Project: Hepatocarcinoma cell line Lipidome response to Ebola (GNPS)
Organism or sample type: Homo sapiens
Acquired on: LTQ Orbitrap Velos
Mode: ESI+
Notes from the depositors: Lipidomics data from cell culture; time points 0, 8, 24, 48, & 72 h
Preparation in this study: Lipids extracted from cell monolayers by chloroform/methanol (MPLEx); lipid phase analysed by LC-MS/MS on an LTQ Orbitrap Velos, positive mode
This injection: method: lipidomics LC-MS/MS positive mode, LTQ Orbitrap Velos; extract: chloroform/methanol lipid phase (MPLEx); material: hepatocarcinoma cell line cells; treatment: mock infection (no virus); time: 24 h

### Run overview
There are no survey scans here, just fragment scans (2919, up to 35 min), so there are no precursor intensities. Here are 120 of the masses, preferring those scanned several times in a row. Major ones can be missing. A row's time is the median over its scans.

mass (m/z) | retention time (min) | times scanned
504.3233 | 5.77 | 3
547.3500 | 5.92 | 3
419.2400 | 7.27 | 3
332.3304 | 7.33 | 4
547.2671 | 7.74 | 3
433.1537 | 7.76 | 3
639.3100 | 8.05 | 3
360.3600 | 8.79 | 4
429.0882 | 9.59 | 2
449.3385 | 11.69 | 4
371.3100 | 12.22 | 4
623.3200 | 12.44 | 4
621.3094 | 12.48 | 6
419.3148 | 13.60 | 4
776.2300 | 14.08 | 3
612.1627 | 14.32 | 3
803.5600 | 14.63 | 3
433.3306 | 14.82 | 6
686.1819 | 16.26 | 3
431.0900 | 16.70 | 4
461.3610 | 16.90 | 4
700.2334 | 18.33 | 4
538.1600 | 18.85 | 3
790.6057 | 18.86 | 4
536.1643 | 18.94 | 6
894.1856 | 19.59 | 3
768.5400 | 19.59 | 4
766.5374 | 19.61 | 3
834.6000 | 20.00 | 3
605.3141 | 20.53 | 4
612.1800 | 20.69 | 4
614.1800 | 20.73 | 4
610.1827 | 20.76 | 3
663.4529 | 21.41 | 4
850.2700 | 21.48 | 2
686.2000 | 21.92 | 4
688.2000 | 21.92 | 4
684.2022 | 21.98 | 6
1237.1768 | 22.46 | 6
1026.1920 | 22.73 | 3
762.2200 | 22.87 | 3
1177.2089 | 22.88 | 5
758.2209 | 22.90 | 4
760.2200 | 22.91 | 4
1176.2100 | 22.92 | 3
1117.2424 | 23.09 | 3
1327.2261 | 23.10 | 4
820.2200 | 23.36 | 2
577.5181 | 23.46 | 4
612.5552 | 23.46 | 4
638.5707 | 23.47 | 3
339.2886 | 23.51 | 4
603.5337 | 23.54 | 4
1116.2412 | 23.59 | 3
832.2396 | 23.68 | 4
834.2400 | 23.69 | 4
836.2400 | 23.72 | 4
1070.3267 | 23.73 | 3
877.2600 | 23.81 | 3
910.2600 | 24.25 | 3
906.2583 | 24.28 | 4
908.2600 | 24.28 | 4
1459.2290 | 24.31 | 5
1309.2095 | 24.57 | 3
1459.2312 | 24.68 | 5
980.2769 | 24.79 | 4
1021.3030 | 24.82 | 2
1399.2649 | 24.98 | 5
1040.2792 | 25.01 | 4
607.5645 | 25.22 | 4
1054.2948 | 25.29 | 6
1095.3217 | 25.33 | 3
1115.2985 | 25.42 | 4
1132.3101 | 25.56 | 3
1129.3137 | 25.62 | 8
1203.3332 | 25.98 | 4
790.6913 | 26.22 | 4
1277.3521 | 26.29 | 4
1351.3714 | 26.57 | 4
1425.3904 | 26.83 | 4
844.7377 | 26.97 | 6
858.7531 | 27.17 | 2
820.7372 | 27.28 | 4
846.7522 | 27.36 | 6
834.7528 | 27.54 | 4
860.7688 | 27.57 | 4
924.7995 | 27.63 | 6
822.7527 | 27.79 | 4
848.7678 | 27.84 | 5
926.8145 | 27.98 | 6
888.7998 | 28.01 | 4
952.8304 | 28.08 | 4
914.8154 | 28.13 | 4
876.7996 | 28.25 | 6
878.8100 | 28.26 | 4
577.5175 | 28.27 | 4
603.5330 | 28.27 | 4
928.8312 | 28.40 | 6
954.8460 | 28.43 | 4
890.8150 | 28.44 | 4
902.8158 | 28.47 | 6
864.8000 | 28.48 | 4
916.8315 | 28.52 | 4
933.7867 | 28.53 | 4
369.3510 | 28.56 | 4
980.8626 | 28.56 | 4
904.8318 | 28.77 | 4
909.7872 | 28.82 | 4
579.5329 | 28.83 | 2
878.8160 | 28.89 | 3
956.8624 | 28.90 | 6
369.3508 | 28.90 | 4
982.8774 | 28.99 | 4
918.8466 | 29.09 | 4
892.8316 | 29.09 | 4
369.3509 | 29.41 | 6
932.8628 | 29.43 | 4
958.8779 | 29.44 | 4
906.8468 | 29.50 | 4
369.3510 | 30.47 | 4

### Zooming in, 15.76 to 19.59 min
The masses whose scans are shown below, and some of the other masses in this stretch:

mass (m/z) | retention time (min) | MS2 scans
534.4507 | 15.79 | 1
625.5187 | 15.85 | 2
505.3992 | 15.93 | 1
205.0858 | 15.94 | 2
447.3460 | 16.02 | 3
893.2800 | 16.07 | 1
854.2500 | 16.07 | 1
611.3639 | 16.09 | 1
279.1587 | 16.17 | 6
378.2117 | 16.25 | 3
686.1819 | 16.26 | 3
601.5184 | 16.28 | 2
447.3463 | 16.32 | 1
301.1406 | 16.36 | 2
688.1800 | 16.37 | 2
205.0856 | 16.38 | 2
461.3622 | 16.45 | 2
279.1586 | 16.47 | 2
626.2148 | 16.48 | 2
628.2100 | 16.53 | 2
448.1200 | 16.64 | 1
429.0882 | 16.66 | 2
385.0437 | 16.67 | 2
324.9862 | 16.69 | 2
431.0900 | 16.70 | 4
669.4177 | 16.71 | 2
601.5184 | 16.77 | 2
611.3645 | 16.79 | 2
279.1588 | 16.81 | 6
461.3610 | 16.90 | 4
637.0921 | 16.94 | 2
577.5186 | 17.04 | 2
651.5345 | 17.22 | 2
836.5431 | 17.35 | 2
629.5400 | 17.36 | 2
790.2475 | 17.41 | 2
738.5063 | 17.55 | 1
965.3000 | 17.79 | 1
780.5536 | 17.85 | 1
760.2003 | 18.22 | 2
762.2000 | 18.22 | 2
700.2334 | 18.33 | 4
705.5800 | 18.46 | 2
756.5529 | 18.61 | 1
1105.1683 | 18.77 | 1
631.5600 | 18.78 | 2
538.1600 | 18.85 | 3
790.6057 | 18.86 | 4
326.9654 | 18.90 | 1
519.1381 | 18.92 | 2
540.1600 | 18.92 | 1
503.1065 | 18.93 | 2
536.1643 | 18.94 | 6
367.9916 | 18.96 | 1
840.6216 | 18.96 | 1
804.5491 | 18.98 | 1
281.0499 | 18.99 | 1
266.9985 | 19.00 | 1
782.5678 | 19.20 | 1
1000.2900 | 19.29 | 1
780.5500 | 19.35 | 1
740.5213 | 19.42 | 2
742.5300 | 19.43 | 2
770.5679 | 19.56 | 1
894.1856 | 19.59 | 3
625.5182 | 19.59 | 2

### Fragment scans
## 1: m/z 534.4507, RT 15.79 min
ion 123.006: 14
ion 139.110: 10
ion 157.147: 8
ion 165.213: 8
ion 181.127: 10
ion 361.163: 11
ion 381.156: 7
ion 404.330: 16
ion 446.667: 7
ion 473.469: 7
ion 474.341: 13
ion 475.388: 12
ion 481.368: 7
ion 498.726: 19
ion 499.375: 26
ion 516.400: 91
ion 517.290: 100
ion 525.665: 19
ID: Ion formula probably C33H60NO4+. Much of the strong signal is not assigned to this ion.

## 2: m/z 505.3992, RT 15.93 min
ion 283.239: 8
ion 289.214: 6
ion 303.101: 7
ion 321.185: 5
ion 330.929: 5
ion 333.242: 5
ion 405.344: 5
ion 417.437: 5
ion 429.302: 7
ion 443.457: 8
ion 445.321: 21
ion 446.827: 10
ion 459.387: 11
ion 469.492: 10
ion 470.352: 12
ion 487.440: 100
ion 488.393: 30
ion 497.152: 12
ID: Ion formula probably C30H53N2O4+. A better scan would help confirm this. Much of the strong signal is not assigned to this ion.

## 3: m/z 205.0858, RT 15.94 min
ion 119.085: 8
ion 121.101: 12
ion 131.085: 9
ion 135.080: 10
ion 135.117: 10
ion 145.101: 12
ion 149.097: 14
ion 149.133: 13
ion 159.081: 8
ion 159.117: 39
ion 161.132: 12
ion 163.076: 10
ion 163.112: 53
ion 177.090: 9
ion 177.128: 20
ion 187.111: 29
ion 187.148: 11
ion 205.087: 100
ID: Ion formula probably C12H13O3+. A better scan would help confirm this.

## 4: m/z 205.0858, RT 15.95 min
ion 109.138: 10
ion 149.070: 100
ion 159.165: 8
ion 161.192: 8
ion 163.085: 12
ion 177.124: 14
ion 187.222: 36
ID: Ion formula probably C12H13O3+. A better scan would help confirm this. Much of the strong signal is not assigned to this ion.

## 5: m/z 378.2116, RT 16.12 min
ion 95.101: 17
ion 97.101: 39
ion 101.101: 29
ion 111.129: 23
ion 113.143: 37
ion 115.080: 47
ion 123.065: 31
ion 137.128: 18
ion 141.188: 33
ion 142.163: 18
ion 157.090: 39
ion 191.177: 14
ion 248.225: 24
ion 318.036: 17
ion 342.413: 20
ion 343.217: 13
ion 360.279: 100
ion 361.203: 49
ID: Fragments with one fitting formula: 123.065 C4H11O4+, 97.101 C7H13+.

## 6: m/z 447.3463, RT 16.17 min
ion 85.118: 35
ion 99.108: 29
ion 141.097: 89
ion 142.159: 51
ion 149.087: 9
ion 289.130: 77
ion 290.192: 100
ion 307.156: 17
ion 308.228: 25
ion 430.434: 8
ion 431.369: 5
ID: Ion formula probably C28H47O4+. A better scan would help confirm this. Much of the strong signal is not assigned to this ion.

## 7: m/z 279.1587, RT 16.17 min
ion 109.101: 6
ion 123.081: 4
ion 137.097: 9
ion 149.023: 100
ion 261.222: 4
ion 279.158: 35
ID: Assigned product ions: 149.023 C8H5O3+, 137.097 C9H13O+, 123.081 C8H11O+, 109.101 C8H13+. Likely formula C16H22O4 ([M+H]+, ion C16H23O4+). Class: Benzene and substituted derivatives.

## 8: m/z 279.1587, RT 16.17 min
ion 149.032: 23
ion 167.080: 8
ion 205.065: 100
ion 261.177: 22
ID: The ion is C16H23O4+. A better scan would help confirm this. Much of the strong signal is not assigned to this ion.

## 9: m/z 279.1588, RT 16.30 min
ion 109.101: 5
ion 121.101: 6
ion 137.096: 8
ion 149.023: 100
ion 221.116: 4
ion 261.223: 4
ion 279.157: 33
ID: Peaks explained: 149.023 C8H5O3+, 137.096 C9H13O+, 121.101 C9H13+. Tentatively Dibutyl phthalate, CCCCOC(=O)c1ccccc1C(=O)OCCCC or a related isomer (C16H22O4, [M+H]+). Class: Benzene and substituted derivatives.

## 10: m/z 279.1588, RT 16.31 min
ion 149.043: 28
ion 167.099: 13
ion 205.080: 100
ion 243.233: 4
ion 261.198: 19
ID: Ion formula probably C16H23O4+. A better scan would help confirm this. Much of the strong signal is not assigned to this ion.

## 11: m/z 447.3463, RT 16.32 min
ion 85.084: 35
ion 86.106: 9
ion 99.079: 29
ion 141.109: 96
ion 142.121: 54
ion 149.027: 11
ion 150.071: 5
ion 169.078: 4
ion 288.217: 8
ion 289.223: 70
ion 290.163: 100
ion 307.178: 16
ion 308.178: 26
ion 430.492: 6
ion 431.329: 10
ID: Ion formula probably C28H47O4+. Much of the strong signal is not assigned to this ion.

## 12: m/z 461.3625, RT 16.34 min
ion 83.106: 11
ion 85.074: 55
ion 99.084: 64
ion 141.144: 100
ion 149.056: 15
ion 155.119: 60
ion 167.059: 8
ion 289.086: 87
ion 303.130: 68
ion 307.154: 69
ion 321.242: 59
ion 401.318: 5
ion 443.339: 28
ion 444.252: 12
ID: Ion formula probably C29H49O4+. A better scan would help confirm this. Much of the strong signal is not assigned to this ion.

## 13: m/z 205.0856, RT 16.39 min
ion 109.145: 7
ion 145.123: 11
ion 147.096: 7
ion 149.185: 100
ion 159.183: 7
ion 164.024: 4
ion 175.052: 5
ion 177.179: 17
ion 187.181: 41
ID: Ion formula probably C12H13O3+. May be an in-source fragment. Much of the strong signal is not assigned to this ion.

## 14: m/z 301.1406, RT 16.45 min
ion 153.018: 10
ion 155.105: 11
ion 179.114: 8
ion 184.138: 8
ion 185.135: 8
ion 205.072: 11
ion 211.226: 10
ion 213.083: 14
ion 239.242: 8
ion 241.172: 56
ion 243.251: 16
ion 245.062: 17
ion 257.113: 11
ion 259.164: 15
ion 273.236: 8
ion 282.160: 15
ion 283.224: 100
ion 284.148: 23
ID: Fragments: 155.105 C7H16NaO2+, 153.018 C7H5O4+. Ion formula probably C16H22NaO4+. Much of the strong signal is not assigned to this ion.

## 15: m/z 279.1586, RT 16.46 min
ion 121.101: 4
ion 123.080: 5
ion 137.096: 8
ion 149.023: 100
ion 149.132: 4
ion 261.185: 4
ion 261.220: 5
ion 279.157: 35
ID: Fragment formulas: 149.132 C11H17+, 149.023 C8H5O3+, 137.096 C9H13O+, 123.080 C8H11O+, 121.101 C9H13+. Likely formula C16H22O4 ([M+H]+, ion C16H23O4+). Class: Benzene and substituted derivatives.

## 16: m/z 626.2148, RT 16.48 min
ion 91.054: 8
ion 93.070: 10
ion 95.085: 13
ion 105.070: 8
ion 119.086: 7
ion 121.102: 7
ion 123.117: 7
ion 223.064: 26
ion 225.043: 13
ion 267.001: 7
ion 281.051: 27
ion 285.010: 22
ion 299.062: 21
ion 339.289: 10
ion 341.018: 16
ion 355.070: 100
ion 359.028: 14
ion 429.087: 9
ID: Fragments with one fitting formula: 123.117 C9H15+, 105.070 C8H9+, 95.085 C7H11+, 93.070 C7H9+, 91.054 C7H7+.

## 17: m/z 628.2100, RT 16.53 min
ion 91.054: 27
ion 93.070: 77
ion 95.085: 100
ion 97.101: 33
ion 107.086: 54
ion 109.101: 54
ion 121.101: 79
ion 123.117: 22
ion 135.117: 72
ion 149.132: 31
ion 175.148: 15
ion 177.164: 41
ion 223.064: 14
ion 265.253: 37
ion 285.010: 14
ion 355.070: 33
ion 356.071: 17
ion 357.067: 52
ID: Fragments with one fitting formula: 135.117 C10H15+, 121.101 C9H13+, 109.101 C8H13+, 95.085 C7H11+, 93.070 C7H9+.

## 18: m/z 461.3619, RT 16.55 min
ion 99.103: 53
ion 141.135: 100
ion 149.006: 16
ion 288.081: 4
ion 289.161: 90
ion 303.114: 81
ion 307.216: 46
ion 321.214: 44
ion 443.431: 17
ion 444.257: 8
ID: The ion is C29H49O4+. A better scan would help confirm this. Much of the strong signal is not assigned to this ion.

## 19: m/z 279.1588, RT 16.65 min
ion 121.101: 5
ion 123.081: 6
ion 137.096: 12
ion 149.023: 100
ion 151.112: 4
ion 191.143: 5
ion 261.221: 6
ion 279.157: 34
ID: Fragments: 191.143 C13H19O+, 151.112 C10H15O+, 149.023 C8H5O3+, 137.096 C9H13O+, 123.081 C8H11O+, 121.101 C9H13+. Likely formula C16H22O4 ([M+H]+, ion C16H23O4+). Class: Benzene and substituted derivatives.
Ranked candidates for C16H22O4 [M+H]+:
- Dibutyl phthalate, CCCCOC(=O)c1ccccc1C(=O)OCCCC, p=14%
- Octyl hydrogen phthalate, CCCCCCCCOC(=O)c1ccccc1C(=O)O, p=5%
- Diisobutyl phthalate, CC(C)COC(=O)c1ccccc1C(=O)OCC(C)C, p=4%
- none of these, p=77%

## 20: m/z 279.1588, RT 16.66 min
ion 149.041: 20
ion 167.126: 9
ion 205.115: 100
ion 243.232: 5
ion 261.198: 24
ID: The ion is C16H23O4+. A better scan would help confirm this. Much of the strong signal is not assigned to this ion.

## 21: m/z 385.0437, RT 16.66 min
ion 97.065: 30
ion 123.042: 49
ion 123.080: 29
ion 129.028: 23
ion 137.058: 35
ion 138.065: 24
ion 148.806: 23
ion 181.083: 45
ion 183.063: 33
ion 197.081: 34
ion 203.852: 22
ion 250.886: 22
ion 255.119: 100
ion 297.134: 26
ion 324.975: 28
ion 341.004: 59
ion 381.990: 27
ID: Fragments with one fitting formula: 123.080 C8H11O+, 97.065 C6H9O+.

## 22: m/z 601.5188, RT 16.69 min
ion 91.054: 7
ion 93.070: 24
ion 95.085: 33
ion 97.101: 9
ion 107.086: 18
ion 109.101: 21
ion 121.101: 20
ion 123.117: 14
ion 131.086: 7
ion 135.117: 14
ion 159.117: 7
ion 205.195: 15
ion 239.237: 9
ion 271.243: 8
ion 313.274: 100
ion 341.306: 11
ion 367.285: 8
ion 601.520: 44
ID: Fragments: 313.274 C19H37O3+, 95.085 C7H11+, 93.070 C7H9+. Ion formula probably C39H69O4+.

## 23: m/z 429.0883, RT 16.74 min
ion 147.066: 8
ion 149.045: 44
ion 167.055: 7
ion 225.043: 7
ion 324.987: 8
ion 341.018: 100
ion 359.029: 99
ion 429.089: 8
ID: Likely siloxane background ion.

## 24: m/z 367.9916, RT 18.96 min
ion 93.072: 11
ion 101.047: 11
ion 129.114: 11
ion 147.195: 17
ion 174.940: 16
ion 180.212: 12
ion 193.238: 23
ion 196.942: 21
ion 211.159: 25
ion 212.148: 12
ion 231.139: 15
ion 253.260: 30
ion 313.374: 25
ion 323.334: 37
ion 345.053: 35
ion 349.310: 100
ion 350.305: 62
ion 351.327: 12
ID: Fragments with one fitting formula: 129.114 C5H13N4+.

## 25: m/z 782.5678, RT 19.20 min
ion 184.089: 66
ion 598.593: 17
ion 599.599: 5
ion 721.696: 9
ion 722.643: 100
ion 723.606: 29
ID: The ion is C44H81NO8P+. A better scan would help confirm this.

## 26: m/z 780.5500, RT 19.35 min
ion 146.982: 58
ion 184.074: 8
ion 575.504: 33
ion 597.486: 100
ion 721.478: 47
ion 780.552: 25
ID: Fragment formulas: 721.478 C39H71NaO8P+, 146.982 C2H5NaO4P+. Likely formula C42H80NO8P ([M+Na]+, ion C42H80NNaO8P+). Class: Glycerophospholipids.

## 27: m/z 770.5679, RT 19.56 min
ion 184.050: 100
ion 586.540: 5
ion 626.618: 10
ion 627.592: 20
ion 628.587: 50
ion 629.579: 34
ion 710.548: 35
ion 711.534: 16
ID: Assigned product ions: 710.548 C41H77NO6P+, 628.587 C38H78NO5+, 627.592 C39H79O5+. Ion formula probably C43H81NO8P+. Class: Glycerophospholipids.

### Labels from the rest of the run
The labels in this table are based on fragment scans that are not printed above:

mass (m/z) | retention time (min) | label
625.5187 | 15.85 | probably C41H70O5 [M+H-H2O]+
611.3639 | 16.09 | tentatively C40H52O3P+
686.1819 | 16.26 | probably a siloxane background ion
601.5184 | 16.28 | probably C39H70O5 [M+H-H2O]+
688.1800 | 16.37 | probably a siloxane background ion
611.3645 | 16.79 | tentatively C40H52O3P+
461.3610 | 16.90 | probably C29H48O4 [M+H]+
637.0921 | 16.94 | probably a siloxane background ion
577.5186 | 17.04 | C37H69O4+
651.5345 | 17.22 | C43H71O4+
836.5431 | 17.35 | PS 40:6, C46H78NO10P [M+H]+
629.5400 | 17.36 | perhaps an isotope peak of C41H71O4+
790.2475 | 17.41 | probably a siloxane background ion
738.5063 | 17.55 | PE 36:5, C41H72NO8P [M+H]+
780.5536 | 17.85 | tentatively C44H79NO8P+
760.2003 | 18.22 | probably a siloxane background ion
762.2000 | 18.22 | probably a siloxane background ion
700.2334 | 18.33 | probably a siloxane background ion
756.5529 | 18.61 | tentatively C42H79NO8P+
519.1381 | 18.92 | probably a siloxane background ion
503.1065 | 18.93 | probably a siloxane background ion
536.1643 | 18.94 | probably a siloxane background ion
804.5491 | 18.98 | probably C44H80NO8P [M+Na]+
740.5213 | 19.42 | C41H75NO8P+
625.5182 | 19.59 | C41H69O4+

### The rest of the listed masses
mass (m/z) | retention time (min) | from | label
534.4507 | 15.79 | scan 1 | tentatively C33H60NO4+ (the spectrum may be mixed)
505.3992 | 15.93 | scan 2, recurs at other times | tentatively C30H53N2O4+ (the spectrum may be mixed) (perhaps background, or a peak's tail)
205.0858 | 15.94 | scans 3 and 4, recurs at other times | tentatively C12H13O3+ (perhaps background, or a peak's tail)
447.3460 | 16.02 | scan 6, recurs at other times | tentatively C28H47O4+ (the spectrum may be mixed) (perhaps background, or a peak's tail)
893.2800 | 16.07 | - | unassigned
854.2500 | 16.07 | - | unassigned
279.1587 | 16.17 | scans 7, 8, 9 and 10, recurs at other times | tentatively Dibutyl phthalate or an isomer, C16H22O4 [M+H]+, usually a lab contaminant (perhaps background, or a peak's tail)
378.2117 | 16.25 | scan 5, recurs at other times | unassigned (perhaps background, or a peak's tail)
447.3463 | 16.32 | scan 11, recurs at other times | tentatively C28H47O4+ (the spectrum may be mixed) (perhaps background, or a peak's tail)
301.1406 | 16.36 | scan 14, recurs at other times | tentatively C16H22NaO4+ (the spectrum may be mixed) (perhaps background, or a peak's tail)
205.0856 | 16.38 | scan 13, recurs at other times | tentatively C12H13O3+ (the spectrum may be mixed) (perhaps background, or a peak's tail)
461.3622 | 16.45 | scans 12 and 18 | tentatively C29H49O4+ (the spectrum may be mixed)
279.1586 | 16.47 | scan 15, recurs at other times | probably C16H22O4 [M+H]+ (perhaps background, or a peak's tail)
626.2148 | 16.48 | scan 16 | unassigned
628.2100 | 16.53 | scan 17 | unassigned
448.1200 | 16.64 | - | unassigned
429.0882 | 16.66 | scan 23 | probably a siloxane background ion
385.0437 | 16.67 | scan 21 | unassigned
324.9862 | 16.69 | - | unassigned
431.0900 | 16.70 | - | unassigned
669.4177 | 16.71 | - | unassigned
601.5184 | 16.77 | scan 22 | tentatively C39H69O4+
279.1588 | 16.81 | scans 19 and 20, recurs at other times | probably C16H22O4 [M+H]+ (perhaps background, or a peak's tail)
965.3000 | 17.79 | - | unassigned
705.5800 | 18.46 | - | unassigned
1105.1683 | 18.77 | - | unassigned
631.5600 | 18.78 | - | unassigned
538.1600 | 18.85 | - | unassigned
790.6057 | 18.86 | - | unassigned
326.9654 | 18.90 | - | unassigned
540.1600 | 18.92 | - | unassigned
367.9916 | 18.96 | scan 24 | unassigned
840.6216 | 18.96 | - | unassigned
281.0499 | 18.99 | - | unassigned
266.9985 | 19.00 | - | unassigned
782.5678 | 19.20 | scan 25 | probably C44H81NO8P+
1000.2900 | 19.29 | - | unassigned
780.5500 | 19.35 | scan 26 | probably C42H80NO8P [M+Na]+
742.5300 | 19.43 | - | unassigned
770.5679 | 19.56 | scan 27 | tentatively C43H81NO8P+
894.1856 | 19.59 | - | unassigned